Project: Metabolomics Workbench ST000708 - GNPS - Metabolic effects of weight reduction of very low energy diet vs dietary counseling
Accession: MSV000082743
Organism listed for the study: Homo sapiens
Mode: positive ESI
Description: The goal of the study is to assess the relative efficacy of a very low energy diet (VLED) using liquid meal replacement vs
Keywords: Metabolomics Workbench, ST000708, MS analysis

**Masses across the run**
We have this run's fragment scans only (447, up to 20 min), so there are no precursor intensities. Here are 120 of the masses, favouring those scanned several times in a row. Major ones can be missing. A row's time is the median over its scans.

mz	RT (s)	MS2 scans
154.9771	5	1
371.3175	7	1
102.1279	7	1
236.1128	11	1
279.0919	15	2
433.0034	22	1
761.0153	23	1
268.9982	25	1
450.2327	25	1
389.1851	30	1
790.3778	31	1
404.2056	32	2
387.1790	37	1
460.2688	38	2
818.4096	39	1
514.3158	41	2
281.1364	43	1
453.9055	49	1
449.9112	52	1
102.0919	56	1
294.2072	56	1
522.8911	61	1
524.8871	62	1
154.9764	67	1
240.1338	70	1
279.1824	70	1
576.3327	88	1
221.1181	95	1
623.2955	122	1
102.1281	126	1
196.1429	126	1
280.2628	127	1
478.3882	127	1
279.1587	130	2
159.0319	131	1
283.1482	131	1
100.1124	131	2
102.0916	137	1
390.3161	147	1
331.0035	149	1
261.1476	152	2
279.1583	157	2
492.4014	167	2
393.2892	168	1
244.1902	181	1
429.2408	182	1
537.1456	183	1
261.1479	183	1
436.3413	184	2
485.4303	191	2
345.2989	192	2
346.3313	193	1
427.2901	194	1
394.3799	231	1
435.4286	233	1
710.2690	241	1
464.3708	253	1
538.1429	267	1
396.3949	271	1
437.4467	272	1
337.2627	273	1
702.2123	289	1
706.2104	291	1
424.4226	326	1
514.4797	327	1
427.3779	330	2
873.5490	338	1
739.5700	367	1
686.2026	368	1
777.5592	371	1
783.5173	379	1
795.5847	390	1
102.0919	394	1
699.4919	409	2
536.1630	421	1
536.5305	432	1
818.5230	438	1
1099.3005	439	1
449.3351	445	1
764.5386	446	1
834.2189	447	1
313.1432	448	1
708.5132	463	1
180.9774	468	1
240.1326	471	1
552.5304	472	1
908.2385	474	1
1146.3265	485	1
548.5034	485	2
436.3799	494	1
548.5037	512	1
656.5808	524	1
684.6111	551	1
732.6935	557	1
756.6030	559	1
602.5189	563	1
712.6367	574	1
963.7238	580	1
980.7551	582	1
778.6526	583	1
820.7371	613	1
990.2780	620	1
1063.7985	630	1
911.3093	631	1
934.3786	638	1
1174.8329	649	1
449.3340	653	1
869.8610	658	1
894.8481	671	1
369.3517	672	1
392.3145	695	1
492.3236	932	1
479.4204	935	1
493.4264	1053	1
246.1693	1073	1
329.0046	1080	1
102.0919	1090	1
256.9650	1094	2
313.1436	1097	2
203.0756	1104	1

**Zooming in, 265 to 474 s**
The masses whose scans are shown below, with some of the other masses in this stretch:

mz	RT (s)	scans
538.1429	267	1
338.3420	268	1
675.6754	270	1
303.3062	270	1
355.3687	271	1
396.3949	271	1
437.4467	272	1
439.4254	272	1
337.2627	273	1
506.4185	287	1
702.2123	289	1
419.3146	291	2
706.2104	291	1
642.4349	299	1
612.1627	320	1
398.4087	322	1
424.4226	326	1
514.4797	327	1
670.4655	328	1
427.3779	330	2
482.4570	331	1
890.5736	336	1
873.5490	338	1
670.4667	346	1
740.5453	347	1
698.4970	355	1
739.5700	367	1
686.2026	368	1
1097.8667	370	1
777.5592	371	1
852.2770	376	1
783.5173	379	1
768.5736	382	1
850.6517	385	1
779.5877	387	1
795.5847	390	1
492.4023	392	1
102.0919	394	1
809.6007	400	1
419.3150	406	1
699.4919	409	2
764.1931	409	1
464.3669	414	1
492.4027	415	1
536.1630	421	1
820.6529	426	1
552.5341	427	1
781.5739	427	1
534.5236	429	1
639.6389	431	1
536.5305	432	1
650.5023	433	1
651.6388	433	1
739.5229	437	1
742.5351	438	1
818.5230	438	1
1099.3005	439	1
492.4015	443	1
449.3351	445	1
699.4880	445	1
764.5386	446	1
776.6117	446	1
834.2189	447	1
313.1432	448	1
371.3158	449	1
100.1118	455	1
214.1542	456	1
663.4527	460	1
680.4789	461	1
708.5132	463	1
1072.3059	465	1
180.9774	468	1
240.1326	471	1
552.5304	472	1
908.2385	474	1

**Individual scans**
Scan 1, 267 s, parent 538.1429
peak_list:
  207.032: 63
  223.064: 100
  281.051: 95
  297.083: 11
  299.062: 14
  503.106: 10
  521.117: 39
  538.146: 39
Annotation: Mass differences fit NH3 to 521.117, H2O + NH3 to 503.106.

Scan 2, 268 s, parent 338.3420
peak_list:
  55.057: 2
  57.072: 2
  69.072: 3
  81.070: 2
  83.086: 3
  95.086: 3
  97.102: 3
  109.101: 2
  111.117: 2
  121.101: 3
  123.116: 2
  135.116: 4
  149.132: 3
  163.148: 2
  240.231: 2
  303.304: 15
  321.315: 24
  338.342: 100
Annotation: Lipid FA 22:1 amide (C22H43NO, [M+H]+), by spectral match. Compound class: fatty acid amide.
Peak formulas, by exact mass: 81.070 C6H9+ | 95.086 C7H11+ | 97.102 C7H13+ | 109.101 C8H13+ | 111.117 C8H15+ | 121.101 C9H13+ | 123.116 C9H15+ | 135.116 C10H15+ | 149.132 C11H17+ | 163.148 C12H19+ | 240.231 C15H30NO+ (C7H14 lost) | 303.304 C22H39+ (H2O + NH3 lost) | 321.315 C22H41O+ (NH3 lost) | 338.342 C22H44NO+ precursor

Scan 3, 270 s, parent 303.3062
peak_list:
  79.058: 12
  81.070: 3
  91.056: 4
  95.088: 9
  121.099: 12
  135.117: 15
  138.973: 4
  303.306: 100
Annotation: Fragments with one fitting formula: 135.117 C10H15+, 81.070 C6H9+.

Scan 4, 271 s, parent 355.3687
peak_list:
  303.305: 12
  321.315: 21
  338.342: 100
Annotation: Appears at about the same time as scan 2, and together they fit one molecule, C22H43NO, as [M+H]+ there and [M+NH4]+ here. That would make the ion C22H47N2O+.
Peak formulas, by exact mass: 338.342 C22H44NO+ (NH3 lost)

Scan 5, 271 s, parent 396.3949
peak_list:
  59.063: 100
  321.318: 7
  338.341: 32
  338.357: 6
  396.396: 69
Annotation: Best ion formula, uncertain: C24H50N3O+. This ion alone may not settle the call.

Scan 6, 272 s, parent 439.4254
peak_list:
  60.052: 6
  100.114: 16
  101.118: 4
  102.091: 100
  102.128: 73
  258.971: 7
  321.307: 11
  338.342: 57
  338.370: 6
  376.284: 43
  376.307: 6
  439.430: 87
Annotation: Formula candidates: C27H55N2O2+ 0.43. Fragments with one fitting formula: 102.128 C6H16N+.

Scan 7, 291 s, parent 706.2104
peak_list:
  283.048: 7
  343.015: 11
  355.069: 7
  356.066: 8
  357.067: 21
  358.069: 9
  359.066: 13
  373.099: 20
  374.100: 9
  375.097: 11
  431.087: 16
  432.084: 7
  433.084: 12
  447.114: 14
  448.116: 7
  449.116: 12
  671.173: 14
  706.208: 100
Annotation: Mass differences fit H2O + NH3 to 671.173.

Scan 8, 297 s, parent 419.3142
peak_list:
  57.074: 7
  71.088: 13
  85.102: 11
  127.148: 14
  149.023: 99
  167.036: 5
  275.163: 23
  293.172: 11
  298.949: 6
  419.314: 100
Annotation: Best ion formula, uncertain: C26H43O4+. This ion alone may not settle the call. (p = 0.83).
Peak formulas, by exact mass: 85.102 C6H13+ | 127.148 C9H19+ | 149.023 C8H5O3+ | 275.163 C17H23O3+ (C9H20O lost) | 419.314 C26H43O4+ precursor

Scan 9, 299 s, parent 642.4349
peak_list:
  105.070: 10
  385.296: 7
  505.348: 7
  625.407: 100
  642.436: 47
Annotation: Best ion formula, uncertain: C38H60NO7+. (p = 0.51).
Peak formulas, by exact mass: 105.070 C8H9+ | 385.296 C22H41O5+ | 625.407 C38H57O7+ (NH3 lost) | 642.436 C38H60NO7+ precursor
Candidates for C38H56O7 [M+NH4]+, with the chance of each: CCCCCCCCCCCCCCCC(=O)OCC(O)C1OC(c2ccc(C)cc2)OC2COC(c3ccc(C)cc3)OC21 (in silico), p=0.10 | something else, p=0.90

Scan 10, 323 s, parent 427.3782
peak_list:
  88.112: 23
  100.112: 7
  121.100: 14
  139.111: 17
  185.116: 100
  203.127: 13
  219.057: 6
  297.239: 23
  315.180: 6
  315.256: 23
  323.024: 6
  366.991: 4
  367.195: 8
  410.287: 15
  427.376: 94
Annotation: Likely formula C26H50O4 ([M+H]+, ion C26H51O4+).

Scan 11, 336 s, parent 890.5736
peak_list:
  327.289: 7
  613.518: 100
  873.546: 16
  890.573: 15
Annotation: Likely formula C46H81O13P ([M+NH4]+, ion C46H85NO13P+). (p = 0.99). Likely class: Glycerophospholipids.
Peak formulas, by exact mass: 327.289 C20H39O3+ | 613.518 C40H69O4+ | 873.546 C46H82O13P+ (NH3 lost) | 890.573 C46H85NO13P+ precursor

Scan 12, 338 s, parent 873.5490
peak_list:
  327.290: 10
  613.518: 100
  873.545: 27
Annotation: Appears at about the same time as scan 11, and together they fit one molecule, C46H81O13P, as [M+NH4]+ there and [M+H]+ here. [M+H]+ of PI 37:4, C46H81O13P. (p = 1.00).
Peak formulas, by exact mass: 327.290 C20H39O3+ | 613.518 C40H69O4+ | 873.545 C46H82O13P+ precursor

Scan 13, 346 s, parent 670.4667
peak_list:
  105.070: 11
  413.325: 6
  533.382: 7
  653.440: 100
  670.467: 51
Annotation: Best ion formula, uncertain: C40H64NO7+. (p = 0.71).
Peak formulas, by exact mass: 105.070 C8H9+ | 413.325 C24H45O5+ | 533.382 C32H53O6+ (C8H11NO lost) | 653.440 C40H61O7+ (NH3 lost) | 670.467 C40H64NO7+ precursor

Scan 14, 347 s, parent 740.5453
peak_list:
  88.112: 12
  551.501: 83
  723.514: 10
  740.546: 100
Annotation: Best ion formula, uncertain: C38H79NO10P+. (p = 0.55).
Peak formulas, by exact mass: 551.501 C35H67O4+ | 723.514 C38H76O10P+ (NH3 lost) | 740.546 C38H79NO10P+ precursor

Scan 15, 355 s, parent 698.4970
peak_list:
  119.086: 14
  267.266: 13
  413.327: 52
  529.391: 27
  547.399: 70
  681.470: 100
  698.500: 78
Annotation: Best ion formula, uncertain: C42H68NO7+. (p = 0.64).
Peak formulas, by exact mass: 119.086 C9H11+ | 413.327 C24H45O5+ | 529.391 C33H53O5+ (C9H15NO2 lost) | 547.399 C33H55O6+ (C9H13NO lost) | 681.470 C42H65O7+ (NH3 lost) | 698.500 C42H68NO7+ precursor

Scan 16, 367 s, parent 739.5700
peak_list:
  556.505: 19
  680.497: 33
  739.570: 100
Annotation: Likely formula C40H81N2O6P ([M+Na]+, ion C40H81N2NaO6P+). (p = 0.96).
Peak formulas, by exact mass: 680.497 C37H72NNaO6P+ (C3H9N lost) | 739.570 C40H81N2NaO6P+ precursor

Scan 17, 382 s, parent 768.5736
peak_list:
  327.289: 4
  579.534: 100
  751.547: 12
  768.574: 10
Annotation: Lipid: PG 34:0 (C40H79O10P, [M+NH4]+).
Peak formulas, by exact mass: 327.289 C20H39O3+ | 579.534 C37H71O4+ | 751.547 C40H80O10P+ (NH3 lost) | 768.574 C40H83NO10P+ precursor

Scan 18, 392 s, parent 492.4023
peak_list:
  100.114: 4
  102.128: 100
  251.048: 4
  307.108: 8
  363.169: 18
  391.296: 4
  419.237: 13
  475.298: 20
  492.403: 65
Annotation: Formula candidates: C30H54NO4+ 0.20. Fragments with one fitting formula: 102.128 C6H16N+.

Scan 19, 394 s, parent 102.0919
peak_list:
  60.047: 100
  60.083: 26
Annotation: Best ion formula, uncertain: C5H12NO+. Much of the strong signal is not assigned to this ion.

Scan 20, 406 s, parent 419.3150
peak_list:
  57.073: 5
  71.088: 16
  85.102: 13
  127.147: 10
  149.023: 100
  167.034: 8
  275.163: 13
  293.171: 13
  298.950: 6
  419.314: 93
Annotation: Best ion formula, uncertain: C26H43O4+. The call may need more than this one scan. (p = 0.75).
Peak formulas, by exact mass: 149.023 C8H5O3+ | 167.034 C8H7O4+ | 275.163 C17H23O3+ (C9H20O lost) | 419.314 C26H43O4+ precursor

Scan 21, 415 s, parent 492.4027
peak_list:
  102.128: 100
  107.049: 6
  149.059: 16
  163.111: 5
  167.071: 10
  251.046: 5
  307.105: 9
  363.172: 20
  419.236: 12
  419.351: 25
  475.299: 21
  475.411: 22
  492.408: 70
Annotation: Formula candidates: C30H54NO4+ 0.53. If right, neutral C30H53NO4, [M+H]+. Under C30H54NO4+: assigned product ions: 419.351 C27H47O3+, 167.071 C9H11O3+, 163.111 C11H15O+, 149.059 C9H9O2+, 107.049 C7H7O+, 102.128 C6H16N+.

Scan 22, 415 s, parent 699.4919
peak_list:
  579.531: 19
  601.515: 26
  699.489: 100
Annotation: Likely formula C37H73O8P ([M+Na]+, ion C37H73NaO8P+). (p = 0.99). Likely class: Glycerophospholipids.
Peak formulas, by exact mass: 579.531 C35H72NaO4+ (C2HO4P lost) | 601.515 C37H70NaO4+ (H3PO4 lost) | 699.489 C37H73NaO8P+ precursor

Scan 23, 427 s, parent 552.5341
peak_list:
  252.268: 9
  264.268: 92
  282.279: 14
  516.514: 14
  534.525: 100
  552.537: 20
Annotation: Fragments are those of a ceramide. Mass fits Cer 18:1;O2/17:0, C35H69NO3, as [M+H]+.
Peak formulas, by exact mass: 252.268 C17H34N+ | 264.268 C18H34N+ | 282.279 C18H36NO+ | 516.514 C35H66NO+ (2 H2O lost) | 534.525 C35H68NO2+ (H2O lost) | 552.537 C35H70NO3+ precursor

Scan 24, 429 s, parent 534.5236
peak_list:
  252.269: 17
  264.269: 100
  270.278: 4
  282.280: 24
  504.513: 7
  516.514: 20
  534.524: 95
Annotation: Elutes with scan 23, and the two masses fit one molecule, C35H69NO3, as [M+H]+ there and [M+H-H2O]+ here. So this ion is probably C35H68NO2+.
Peak formulas, by exact mass: 252.269 C17H34N+ | 264.269 C18H34N+ | 270.278 C17H36NO+ | 282.280 C18H36NO+ | 504.513 C34H66NO+ (CH2O lost) | 516.514 C35H66NO+ (H2O lost) | 534.524 C35H68NO2+ precursor

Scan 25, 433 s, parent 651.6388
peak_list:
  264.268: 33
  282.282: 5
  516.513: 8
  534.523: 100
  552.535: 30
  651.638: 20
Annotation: [M+NH4]+ of Cer 41:2;O2, C41H79NO3. (p = 0.91).
Peak formulas, by exact mass: 264.268 C18H34N+ | 534.523 C35H68NO2+ (C6H15NO lost) | 552.535 C35H70NO3+ (C6H13N lost) | 651.638 C41H83N2O3+ precursor

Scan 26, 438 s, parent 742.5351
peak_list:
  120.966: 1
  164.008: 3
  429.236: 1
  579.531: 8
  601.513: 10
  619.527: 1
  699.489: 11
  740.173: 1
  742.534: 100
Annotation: Best ion formula, uncertain: C39H78NNaO8P+. (p = 0.87).
Peak formulas, by exact mass: 164.008 C2H8NNaO4P+ | 429.236 C20H39NaO6P+ | 601.513 C37H70NaO4+ (C2H8NO4P lost) | 619.527 C37H72NaO5+ (C2H6NO3P lost) | 742.534 C39H78NNaO8P+ precursor

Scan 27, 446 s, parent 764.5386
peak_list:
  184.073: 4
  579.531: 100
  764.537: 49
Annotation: PS 34:0, C40H78NO10P, [M+H]+; phosphatidylserine by its class-specific fragments.

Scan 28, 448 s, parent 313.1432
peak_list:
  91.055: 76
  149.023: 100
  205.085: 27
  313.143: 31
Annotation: [M+H]+ of C19H20O4; probably Benzyl butyl phthalate, CCCCOC(=O)c1ccccc1C(=O)OCc1ccccc1 or a near isomer. (p = 0.81). Likely class: Benzene and substituted derivatives.
Peak formulas, by exact mass: 91.055 C7H7+ | 149.023 C8H5O3+ (C11H16O lost) | 205.085 C12H13O3+ (C7H8O lost) | 313.143 C19H21O4+ precursor
Candidates for C19H20O4 [M+H]+, with the chance of each: Benzyl butyl phthalate, CCCCOC(=O)c1ccccc1C(=O)OCc1ccccc1, p=0.45 | something else, p=0.55

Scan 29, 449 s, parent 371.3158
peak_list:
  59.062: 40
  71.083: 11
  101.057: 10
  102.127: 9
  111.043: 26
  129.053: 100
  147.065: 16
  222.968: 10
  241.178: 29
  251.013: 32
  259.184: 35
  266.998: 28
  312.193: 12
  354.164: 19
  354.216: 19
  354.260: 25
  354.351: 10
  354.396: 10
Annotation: Ion formula C22H43O4+; adduct and structure open.

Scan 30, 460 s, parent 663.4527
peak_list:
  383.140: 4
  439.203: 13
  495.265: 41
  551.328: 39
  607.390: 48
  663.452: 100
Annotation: Neutral formula C42H63O4P ([M+H]+); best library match Tris(2,4-di-tert-butylphenyl)phosphate, SMILES c1(OP(=O)(Oc2ccc(C(C)(C)C)cc2C(C)(C)C)Oc2ccc(C(C)(C)C)cc2C(C)(C)C)ccc(C(C)(C)C)cc1C(C)(C)C. Class: Organic acids and derivatives / Organic phosphoric acids and derivatives.
Peak formulas, by exact mass: 383.140 C22H24O4P+ | 439.203 C26H32O4P+ | 495.265 C30H40O4P+ (C12H24 lost) | 551.328 C34H48O4P+ (C8H16 lost) | 607.390 C38H56O4P+ (C4H8 lost) | 663.452 C42H64O4P+ precursor

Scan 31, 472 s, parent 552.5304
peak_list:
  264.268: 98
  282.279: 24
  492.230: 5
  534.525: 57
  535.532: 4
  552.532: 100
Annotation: Likely formula C35H69NO3 ([M+H]+, ion C35H70NO3+). (p = 0.97). Likely class: Sphingolipids.
Peak formulas, by exact mass: 264.268 C18H34N+ | 282.279 C18H36NO+ | 534.525 C35H68NO2+ (H2O lost) | 552.532 C35H70NO3+ precursor

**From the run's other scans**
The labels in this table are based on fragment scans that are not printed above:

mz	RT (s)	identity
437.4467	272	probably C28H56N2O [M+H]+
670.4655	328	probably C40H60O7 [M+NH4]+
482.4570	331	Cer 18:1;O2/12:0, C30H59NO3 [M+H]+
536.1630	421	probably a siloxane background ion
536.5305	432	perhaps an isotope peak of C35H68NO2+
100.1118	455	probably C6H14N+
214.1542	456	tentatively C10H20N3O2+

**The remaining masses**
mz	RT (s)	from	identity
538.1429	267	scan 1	unlabelled
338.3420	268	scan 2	putatively FA 22:1 amide, C22H43NO [M+H]+, usually a lab contaminant
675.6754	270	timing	probably [2M+H]+ of the molecule that gives 338.3420 (putatively FA 22:1 amide), usually a lab contaminant
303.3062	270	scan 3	unlabelled
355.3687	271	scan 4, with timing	probably [M+NH4]+ of the molecule that gives 338.3420 (putatively FA 22:1 amide), usually a lab contaminant
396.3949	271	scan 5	tentatively C24H50N3O+
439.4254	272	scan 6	unlabelled
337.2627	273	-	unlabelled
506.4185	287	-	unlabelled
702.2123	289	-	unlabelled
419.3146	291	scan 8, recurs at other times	tentatively C26H43O4+ (perhaps background, or a peak's tail)
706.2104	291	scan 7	unlabelled
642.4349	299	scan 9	tentatively C38H60NO7+
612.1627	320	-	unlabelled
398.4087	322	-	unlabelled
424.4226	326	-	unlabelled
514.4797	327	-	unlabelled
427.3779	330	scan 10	probably C26H50O4 [M+H]+
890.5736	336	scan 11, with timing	probably [M+NH4]+ of the molecule that gives 873.5490 (PI 37:4)
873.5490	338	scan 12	PI 37:4, C46H81O13P [M+H]+
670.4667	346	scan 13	tentatively C40H64NO7+
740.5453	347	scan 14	tentatively C38H79NO10P+
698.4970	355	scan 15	tentatively C42H68NO7+
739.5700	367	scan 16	probably C40H81N2O6P [M+Na]+
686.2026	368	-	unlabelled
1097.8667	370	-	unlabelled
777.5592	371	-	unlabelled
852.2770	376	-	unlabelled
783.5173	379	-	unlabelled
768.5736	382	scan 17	PG 34:0 or its isomer BMP, C40H79O10P [M+NH4]+
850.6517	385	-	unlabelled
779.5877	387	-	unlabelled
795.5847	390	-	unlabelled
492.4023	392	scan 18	unlabelled
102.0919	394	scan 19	tentatively C5H12NO+ (the spectrum may be mixed)
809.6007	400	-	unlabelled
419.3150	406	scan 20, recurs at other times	tentatively C26H43O4+ (perhaps background, or a peak's tail)
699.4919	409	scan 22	probably C37H73O8P [M+Na]+
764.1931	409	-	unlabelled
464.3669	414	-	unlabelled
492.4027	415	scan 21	unlabelled
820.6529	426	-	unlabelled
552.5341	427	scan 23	Cer 18:1;O2/17:0, C35H69NO3 [M+H]+
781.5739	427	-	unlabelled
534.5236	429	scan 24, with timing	probably [M+H-H2O]+ of the molecule that gives 552.5341 (Cer 18:1;O2/17:0)
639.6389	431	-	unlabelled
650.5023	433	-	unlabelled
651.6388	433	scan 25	Cer 41:2;O2, C41H79NO3 [M+NH4]+
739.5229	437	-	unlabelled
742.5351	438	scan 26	tentatively C39H78NNaO8P+
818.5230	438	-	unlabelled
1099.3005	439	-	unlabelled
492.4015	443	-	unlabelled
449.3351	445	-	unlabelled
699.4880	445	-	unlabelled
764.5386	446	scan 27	PS 34:0, C40H78NO10P [M+H]+
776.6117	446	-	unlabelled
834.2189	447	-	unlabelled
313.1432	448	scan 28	likely Benzyl butyl phthalate or an isomer, C19H20O4 [M+H]+, usually a lab contaminant
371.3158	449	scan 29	probably C22H43O4+
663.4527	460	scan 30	putatively Tris(2,4-di-tert-butylphenyl)phosphate, C42H63O4P [M+H]+, usually a lab contaminant
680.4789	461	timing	probably [M+NH4]+ of the molecule that gives 663.4527 (putatively Tris(2,4-di-tert-butylphenyl)phosphate), usually a lab contaminant
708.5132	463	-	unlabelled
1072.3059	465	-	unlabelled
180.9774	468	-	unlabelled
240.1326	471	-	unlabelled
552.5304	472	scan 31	probably C35H69NO3 [M+H]+
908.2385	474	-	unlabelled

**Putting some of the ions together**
- At 268 s, 3 masses probably come from one molecule, putatively FA 22:1 amide (C22H43NO), usually a lab contaminant: 338.3420 [M+H]+, 355.3687 [M+NH4]+ and 675.6754 [2M+H]+.
- At 338 s, 2 masses probably come from one molecule, PI 37:4 (C46H81O13P): 873.5490 [M+H]+ and 890.5736 [M+NH4]+.
- At 427 s, 2 masses probably come from one molecule, Cer 18:1;O2/17:0 (C35H69NO3): 552.5341 [M+H]+ and 534.5236 [M+H-H2O]+.
- At 460 s, 2 masses probably come from one molecule, putatively Tris(2,4-di-tert-butylphenyl)phosphate (C42H63O4P), usually a lab contaminant: 663.4527 [M+H]+ and 680.4789 [M+NH4]+.